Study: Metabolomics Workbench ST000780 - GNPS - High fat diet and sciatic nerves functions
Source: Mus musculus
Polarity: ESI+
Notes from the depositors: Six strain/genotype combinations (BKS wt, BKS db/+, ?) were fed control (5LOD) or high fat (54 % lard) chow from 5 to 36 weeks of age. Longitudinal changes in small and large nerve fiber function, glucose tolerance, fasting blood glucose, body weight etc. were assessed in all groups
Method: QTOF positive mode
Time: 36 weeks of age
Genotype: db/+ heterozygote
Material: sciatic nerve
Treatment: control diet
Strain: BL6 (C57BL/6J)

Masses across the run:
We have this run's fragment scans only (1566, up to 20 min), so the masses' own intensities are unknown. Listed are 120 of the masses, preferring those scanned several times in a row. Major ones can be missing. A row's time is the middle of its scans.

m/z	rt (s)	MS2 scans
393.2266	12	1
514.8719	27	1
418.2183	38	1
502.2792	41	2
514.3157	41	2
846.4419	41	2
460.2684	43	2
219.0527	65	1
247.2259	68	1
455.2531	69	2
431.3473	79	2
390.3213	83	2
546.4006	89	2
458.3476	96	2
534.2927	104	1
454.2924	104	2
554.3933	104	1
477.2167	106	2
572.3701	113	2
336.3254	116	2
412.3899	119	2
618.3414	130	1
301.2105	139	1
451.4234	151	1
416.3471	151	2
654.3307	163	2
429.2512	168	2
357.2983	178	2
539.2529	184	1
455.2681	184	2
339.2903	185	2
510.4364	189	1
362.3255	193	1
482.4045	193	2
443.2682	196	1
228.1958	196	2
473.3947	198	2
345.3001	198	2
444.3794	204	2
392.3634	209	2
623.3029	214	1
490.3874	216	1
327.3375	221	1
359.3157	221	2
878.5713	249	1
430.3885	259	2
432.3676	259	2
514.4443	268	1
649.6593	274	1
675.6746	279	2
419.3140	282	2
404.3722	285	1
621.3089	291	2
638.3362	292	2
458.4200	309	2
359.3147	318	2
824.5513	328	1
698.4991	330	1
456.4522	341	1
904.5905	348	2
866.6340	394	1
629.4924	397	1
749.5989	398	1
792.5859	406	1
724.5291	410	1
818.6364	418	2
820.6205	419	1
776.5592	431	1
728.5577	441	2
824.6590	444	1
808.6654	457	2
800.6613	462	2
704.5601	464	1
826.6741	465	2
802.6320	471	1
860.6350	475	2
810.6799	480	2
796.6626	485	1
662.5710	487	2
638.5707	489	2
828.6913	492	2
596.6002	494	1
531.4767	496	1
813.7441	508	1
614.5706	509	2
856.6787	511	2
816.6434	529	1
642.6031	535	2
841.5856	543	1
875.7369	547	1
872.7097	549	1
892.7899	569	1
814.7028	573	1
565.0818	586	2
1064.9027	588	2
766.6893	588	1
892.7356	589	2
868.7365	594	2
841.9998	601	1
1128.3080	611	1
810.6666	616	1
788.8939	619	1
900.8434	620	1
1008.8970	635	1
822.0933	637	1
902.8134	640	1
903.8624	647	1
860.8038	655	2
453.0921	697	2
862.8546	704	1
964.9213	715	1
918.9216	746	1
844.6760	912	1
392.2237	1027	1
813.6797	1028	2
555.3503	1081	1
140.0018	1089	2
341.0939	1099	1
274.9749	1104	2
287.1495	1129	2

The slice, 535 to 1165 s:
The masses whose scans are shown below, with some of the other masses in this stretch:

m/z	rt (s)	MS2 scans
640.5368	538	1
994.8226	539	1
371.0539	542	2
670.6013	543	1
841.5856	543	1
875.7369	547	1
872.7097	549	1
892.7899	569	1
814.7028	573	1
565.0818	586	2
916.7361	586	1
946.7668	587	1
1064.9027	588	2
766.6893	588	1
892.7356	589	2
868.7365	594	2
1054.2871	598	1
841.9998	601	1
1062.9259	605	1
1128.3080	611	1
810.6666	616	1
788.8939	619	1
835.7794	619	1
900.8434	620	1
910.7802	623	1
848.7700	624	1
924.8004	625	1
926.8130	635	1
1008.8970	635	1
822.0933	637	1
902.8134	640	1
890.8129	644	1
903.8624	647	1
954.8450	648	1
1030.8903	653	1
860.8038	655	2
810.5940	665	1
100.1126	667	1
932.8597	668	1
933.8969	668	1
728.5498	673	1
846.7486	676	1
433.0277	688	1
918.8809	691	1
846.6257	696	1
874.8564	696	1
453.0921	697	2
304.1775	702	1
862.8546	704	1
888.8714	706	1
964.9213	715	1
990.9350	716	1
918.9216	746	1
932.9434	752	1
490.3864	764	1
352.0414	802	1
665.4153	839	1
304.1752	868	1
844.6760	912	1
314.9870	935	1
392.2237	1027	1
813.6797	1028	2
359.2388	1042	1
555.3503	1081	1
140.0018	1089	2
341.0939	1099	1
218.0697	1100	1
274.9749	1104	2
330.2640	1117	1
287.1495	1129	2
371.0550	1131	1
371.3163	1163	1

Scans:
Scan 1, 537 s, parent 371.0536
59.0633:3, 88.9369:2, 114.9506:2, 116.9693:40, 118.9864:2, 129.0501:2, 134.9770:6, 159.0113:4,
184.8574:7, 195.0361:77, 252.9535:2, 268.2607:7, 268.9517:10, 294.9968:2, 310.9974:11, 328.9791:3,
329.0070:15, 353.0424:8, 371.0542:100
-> Likely metal adduct ion. Confidence 0.78.

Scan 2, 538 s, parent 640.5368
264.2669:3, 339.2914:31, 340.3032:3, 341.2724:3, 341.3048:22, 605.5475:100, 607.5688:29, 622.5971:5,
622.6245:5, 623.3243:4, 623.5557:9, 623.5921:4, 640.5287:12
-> Likely inorganic or metal-containing ion. A better scan would help confirm this. Confidence 0.78.

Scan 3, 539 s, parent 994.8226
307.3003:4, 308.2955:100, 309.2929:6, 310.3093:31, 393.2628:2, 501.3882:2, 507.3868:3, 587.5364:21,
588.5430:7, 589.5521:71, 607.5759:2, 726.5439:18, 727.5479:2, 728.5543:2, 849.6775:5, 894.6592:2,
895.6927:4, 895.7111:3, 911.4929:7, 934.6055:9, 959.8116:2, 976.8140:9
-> C59H113NO8P+; most likely C59H112NO8P as [M+H]+. No structure assigned. A better scan would help confirm this. Confidence 0.76.
Annotated peaks:
- m/z 307.3003 C21H39O+
- m/z 308.2955 C20H38NO+
- m/z 310.3093 C20H40NO+
- m/z 726.5439 C41H77NO7P+
- m/z 849.6775 C51H94O7P+
- m/z 976.8140 C59H111NO7P+
Chance of each structure for C59H112NO8P [M+H]+:
- CCCCCCCCC=CCCCCCCCCOCC(COP(=O)(O)OCCNC(=O)CCCCCCCC=CCCCCCCCC)OC(=O)CCCCCCCC=CCCCCCCCC, p=25%
- something else, p=75%

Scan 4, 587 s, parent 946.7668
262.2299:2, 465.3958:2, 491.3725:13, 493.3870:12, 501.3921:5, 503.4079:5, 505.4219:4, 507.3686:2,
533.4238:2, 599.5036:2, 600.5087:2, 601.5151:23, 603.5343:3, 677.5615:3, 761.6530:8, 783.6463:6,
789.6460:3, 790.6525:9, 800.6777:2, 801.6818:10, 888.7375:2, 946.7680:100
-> Tentative composition C57H104NO9+. The call may need more than this one scan. Confidence 0.61.
Annotated peaks:
- m/z 465.3958 C29H53O4+
- m/z 491.3725 C30H51O5+
- m/z 501.3921 C32H53O4+
- m/z 503.4079 C32H55O4+
- m/z 507.3686 C30H51O6+
- m/z 533.4238 C33H57O5+
- m/z 599.5036 C39H67O4+
- m/z 603.5343 C39H71O4+
- m/z 761.6530 C44H89O9+
- m/z 783.6463 C50H87O6+
- m/z 789.6460 C48H87NO7+•
- m/z 790.6525 C48H88NO7+
- m/z 800.6777 C50H90NO6+
- m/z 946.7680 C57H104NO9+ precursor

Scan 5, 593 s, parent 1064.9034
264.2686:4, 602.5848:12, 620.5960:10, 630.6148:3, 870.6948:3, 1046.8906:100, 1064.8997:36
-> C64H122NO10+; most likely C64H121NO10 as [M+H]+. No structure assigned. Confidence 0.98. Class: Sphingolipids.
Annotated peaks:
- m/z 602.5848 C40H76NO2+
- m/z 620.5960 C40H78NO3+
- m/z 1046.8906 C64H120NO9+
- m/z 1064.8997 C64H122NO10+ precursor
Chance of each structure for C64H121NO10 [M+H]+:
- CCCCCCC=CCCCCCCCCCC(=O)OC1C(OCC(NC(=O)C(O)CCCCCCCCCCCCCCCCCCCC)C(O)C=CCCCCCCCCCCCCC)OC(CO)C(O)C1O, p=29%
- something else, p=71%

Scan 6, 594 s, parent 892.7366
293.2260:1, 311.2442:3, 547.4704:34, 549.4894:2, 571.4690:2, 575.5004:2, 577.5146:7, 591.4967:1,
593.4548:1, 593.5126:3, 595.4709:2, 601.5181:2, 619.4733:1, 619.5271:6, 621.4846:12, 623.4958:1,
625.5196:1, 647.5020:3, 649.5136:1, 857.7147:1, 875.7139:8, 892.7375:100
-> Level 3: TG 54:8 | C57H94O6 | [M+NH4]+.
Annotated peaks:
- m/z 547.4704 C35H63O4+
- m/z 549.4894 C35H65O4+
- m/z 575.5004 C37H67O4+
- m/z 593.5126 C37H69O5+
- m/z 595.4709 C39H63O4+
- m/z 601.5181 C39H69O4+
- m/z 619.5271 C39H71O5+
- m/z 621.4846 C41H65O4+
- m/z 647.5020 C43H67O4+
- m/z 875.7139 C57H95O6+
- m/z 892.7375 C57H98NO6+ precursor

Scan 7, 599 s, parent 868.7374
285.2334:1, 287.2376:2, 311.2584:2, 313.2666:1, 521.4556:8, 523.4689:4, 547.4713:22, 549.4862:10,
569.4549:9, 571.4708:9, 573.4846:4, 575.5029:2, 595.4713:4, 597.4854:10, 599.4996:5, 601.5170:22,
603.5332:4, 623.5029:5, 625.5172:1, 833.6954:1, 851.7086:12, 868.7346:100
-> Lipid: TG 52:6 (C55H94O6, [M+NH4]+).
Annotated peaks:
- m/z 287.2376 C20H31O+
- m/z 311.2584 C19H35O3+
- m/z 521.4556 C33H61O4+
- m/z 547.4713 C35H63O4+
- m/z 549.4862 C35H65O4+
- m/z 569.4549 C37H61O4+
- m/z 571.4708 C37H63O4+
- m/z 575.5029 C37H67O4+
- m/z 595.4713 C39H63O4+
- m/z 597.4854 C39H65O4+
- m/z 601.5170 C39H69O4+
- m/z 603.5332 C39H71O4+
- m/z 623.5029 C41H67O4+
- m/z 625.5172 C41H69O4+
- m/z 851.7086 C55H95O6+
- m/z 868.7346 C55H98NO6+ precursor

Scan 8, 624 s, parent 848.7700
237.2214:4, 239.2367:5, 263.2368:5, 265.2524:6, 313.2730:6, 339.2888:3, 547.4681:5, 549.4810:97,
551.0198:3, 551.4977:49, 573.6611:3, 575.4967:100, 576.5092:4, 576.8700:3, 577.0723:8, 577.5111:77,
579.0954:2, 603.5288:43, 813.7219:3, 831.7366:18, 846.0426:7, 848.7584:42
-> Tentative composition C53H102NO6+. Another ion of the same compound would help confirm this. Some main peaks are unassigned, so the spectrum may be mixed.

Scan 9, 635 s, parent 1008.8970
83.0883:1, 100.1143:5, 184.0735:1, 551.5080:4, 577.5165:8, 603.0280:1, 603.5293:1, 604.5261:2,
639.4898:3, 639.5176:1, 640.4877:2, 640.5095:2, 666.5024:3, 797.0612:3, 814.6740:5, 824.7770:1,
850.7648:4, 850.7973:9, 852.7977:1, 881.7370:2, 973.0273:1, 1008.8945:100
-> Tentative composition C65H118NO6+. Confidence 0.59.
Annotated peaks:
- m/z 577.5165 C37H69O4+
- m/z 604.5261 C42H68O2+•
- m/z 639.4898 C40H65NO5+•
- m/z 640.5095 C41H68O5+•
- m/z 824.7770 C51H102NO6+
- m/z 850.7648 C56H100NO4+
- m/z 850.7973 C57H104NO3+
- m/z 852.7977 C53H106NO6+
- m/z 1008.8945 C65H118NO6+ precursor

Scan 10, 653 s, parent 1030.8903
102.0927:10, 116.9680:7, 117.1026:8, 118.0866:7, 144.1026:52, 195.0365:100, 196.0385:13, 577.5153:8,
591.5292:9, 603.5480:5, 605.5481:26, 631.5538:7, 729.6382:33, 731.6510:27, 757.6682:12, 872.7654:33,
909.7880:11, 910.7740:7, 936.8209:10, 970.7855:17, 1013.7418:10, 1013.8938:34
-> Fragments with one fitting formula: 144.1026 C7H14NO2+, 118.0866 C5H12NO2+, 117.1026 C5H13N2O+, 102.0927 C5H12NO+. Formula: undetermined. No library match.

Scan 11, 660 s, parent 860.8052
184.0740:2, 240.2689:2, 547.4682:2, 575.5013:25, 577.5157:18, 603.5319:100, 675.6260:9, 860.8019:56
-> C55H106NO5+; most likely C55H102O5 as [M+NH4]+. No structure assigned. Confidence 0.96. Class: Glycerolipids.
Annotated peaks:
- m/z 575.5013 C37H67O4+
- m/z 603.5319 C39H71O4+
- m/z 675.6260 C44H83O4+
- m/z 860.8019 C55H106NO5+ precursor

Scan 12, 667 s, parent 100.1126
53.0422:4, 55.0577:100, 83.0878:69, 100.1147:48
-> Composition C6H14N+; not identified further.

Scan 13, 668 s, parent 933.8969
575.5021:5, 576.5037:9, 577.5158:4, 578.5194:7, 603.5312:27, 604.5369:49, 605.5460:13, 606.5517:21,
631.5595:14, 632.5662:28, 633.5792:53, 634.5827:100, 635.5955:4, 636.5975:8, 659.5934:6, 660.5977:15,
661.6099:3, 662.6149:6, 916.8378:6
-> Tentative composition C59H117N2O5+. Another ion of the same compound would help confirm this.

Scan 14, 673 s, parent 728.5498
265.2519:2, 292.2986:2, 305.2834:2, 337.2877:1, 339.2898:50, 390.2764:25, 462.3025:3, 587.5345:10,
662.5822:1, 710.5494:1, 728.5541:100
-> Losses from the precursor: C2H8NO4P to 587.5345. Formula: undetermined. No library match. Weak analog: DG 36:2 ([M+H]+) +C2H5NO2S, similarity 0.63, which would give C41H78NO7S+.

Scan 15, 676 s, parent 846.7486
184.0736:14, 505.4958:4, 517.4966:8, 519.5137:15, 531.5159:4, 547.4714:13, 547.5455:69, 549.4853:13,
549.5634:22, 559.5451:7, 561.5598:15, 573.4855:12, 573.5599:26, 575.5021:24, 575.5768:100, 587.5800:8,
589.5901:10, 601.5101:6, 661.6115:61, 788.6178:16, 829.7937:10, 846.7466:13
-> Lipid: TG 50:3 (C53H96O6, [M+NH4]+).
Annotated peaks:
- m/z 505.4958 C34H65O2+
- m/z 517.4966 C35H65O2+
- m/z 519.5137 C35H67O2+
- m/z 531.5159 C36H67O2+
- m/z 547.4714 C35H63O4+
- m/z 547.5455 C37H71O2+
- m/z 549.4853 C35H65O4+
- m/z 549.5634 C37H73O2+
- m/z 559.5451 C38H71O2+
- m/z 561.5598 C38H73O2+
- m/z 573.4855 C37H65O4+
- m/z 573.5599 C39H73O2+
- m/z 575.5021 C37H67O4+
- m/z 575.5768 C39H75O2+
- m/z 587.5800 C40H75O2+
- m/z 589.5901 C40H77O2+
- m/z 661.6115 C43H81O4+
- m/z 846.7466 C53H100NO6+ precursor

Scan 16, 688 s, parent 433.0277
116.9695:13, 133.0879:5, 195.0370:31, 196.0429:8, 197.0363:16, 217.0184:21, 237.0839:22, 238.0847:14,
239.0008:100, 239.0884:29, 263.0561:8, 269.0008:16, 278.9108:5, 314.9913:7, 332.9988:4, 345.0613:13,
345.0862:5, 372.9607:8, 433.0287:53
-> Candidate ion formulas, none certain: C11H16N4NaO9P2+ 0.18. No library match.

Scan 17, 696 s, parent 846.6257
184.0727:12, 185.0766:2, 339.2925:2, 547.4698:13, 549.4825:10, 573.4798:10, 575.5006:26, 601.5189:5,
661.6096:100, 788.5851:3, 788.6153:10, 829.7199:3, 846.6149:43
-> Tentatively the lipid PS 40:1 (C46H88NO10P, [M+H]+). A better scan would help confirm this. Confidence 0.67.
Annotated peaks:
- m/z 184.0727 C5H15NO4P+
- m/z 547.4698 C35H63O4+
- m/z 573.4798 C36H63NO4+•
- m/z 575.5006 C37H67O4+
- m/z 601.5189 C39H69O4+
- m/z 788.6153 C44H87NO8P+
- m/z 846.6149 C46H89NO10P+ precursor

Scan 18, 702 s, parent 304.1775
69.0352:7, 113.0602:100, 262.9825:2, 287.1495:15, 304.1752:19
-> Tentative composition C14H26NO6+. Confidence 0.74.
Annotated peaks:
- m/z 113.0602 C6H9O2+
- m/z 287.1495 C14H23O6+
- m/z 304.1752 C14H26NO6+ precursor

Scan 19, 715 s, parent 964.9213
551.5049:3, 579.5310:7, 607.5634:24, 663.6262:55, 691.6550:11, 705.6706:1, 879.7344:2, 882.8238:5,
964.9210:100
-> [M+NH4]+ of TG 58:0, C61H118O6 (rule-based lipid annotation).
Annotated peaks:
- m/z 551.5049 C35H67O4+
- m/z 607.5634 C39H75O4+
- m/z 663.6262 C43H83O4+
- m/z 964.9210 C61H122NO6+ precursor

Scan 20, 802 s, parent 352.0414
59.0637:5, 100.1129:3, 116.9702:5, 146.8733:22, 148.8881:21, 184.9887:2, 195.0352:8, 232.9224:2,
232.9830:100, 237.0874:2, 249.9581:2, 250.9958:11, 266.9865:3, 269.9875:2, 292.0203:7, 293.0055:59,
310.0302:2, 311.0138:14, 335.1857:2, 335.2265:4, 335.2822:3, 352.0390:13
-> Candidate ion formulas, none certain: C14H14N3O4S2+ 0.32. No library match.

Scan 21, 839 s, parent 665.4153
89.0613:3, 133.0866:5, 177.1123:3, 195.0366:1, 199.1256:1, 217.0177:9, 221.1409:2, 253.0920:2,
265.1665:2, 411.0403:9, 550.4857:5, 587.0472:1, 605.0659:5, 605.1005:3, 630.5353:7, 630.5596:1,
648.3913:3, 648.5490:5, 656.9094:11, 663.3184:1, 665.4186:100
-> Losses from the precursor: NH3 to 648.3913. Fragments with one fitting formula: 133.0866 C6H13O3+. Formula: undetermined. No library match.

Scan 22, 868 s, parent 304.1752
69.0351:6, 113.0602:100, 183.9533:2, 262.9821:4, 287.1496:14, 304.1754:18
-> C14H26NO6+; most likely C14H22O6 as [M+NH4]+. No structure assigned. Confidence 0.97. Class: Carboxylic acids and derivatives.
Annotated peaks:
- m/z 113.0602 C6H9O2+
- m/z 287.1496 C14H23O6+
- m/z 304.1754 C14H26NO6+ precursor
Chance of each structure for C14H22O6 [M+NH4]+:
- C=C(C)C(=O)OCCOCCOCCOC(=O)C(=C)C, p=55%
- something else, p=45%

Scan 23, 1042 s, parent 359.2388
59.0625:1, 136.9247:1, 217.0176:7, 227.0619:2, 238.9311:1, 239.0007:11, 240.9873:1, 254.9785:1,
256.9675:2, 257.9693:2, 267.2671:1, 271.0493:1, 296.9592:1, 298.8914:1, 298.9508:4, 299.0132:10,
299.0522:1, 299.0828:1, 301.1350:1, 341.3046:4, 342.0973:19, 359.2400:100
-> Tentative composition C17H36NaO6+. Another ion of the same compound would help confirm this.

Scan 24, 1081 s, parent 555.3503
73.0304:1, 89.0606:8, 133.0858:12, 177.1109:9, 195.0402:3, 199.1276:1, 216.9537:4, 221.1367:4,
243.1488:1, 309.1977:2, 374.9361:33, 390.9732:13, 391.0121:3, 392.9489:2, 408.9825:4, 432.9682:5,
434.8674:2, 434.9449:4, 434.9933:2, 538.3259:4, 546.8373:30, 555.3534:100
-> Tentative composition C26H47N6O7+. The call may need more than this one scan.

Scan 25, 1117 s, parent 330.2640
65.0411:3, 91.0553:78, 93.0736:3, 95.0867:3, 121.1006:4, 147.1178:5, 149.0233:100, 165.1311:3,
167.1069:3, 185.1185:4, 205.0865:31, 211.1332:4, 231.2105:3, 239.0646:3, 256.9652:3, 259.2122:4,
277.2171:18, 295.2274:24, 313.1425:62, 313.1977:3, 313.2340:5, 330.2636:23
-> Composition C18H36NO4+; not identified further.

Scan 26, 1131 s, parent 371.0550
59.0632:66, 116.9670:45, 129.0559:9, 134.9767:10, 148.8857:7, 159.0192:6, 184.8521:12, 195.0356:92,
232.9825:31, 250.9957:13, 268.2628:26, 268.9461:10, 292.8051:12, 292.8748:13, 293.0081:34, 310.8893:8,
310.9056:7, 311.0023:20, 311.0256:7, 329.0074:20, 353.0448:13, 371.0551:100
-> Losses from the precursor: H2O to 353.0448, C6H6 to 293.0081. Formula: undetermined. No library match.

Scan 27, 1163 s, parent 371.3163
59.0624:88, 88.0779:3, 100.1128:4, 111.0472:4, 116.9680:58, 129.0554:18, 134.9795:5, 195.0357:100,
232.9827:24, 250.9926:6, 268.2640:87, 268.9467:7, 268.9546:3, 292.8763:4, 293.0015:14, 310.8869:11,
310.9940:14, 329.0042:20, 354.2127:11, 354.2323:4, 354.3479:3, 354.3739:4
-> Tentative composition C22H43O4+. The call may need more than this one scan. Some main peaks are unassigned, so the spectrum may be mixed.

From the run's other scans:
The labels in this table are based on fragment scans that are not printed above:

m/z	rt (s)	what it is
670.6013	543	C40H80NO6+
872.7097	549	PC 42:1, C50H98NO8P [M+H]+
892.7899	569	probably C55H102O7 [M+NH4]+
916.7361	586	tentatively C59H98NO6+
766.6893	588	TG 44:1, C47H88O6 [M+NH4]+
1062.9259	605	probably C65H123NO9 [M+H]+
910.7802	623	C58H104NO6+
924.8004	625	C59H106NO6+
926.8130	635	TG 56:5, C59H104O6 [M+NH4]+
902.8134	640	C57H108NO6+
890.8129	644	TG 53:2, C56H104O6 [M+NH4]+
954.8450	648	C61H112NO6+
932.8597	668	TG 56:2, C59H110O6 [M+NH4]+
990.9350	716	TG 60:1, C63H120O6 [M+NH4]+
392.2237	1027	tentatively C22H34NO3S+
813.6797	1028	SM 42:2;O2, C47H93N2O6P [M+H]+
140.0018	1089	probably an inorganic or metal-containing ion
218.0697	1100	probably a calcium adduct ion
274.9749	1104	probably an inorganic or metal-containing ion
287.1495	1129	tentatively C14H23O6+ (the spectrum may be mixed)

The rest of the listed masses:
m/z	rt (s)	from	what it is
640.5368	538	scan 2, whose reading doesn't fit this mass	unassigned
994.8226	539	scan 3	probably C59H112NO8P [M+H]+
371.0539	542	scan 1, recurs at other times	probably a metal adduct ion (perhaps background, or a peak's tail)
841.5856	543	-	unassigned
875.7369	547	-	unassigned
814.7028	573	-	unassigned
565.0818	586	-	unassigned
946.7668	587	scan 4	tentatively C57H104NO9+
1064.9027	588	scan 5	probably C64H121NO10 [M+H]+
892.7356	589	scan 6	TG 54:8, C57H94O6 [M+NH4]+
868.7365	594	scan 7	TG 52:6, C55H94O6 [M+NH4]+
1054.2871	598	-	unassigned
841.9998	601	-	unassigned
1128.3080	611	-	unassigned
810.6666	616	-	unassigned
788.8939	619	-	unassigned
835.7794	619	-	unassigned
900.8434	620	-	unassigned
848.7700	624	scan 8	tentatively C53H102NO6+ (the spectrum may be mixed)
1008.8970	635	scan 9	tentatively C65H118NO6+
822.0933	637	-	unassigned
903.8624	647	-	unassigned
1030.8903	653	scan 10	unassigned
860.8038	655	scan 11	probably C55H102O5 [M+NH4]+
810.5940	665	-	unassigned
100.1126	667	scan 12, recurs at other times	probably C6H14N+ (perhaps background, or a peak's tail)
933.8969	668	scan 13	tentatively C59H117N2O5+
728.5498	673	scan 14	unassigned
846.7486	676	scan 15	TG 50:3, C53H96O6 [M+NH4]+
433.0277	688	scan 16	unassigned
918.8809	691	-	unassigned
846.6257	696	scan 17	tentatively PS 40:1, C46H88NO10P [M+H]+
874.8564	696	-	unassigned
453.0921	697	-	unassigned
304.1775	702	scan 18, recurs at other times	tentatively C14H26NO6+ (perhaps background, or a peak's tail)
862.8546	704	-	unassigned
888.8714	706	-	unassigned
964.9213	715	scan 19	TG 58:0, C61H118O6 [M+NH4]+
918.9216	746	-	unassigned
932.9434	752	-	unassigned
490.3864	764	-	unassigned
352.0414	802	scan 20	unassigned
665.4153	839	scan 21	unassigned
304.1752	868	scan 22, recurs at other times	probably C14H22O6 [M+NH4]+ (perhaps background, or a peak's tail)
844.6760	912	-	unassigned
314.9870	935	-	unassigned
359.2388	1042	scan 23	tentatively C17H36NaO6+
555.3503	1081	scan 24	tentatively C26H47N6O7+
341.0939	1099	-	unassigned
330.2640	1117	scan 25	probably C18H36NO4+
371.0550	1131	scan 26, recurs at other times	unassigned (perhaps background, or a peak's tail)
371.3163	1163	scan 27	tentatively C22H43O4+ (the spectrum may be mixed)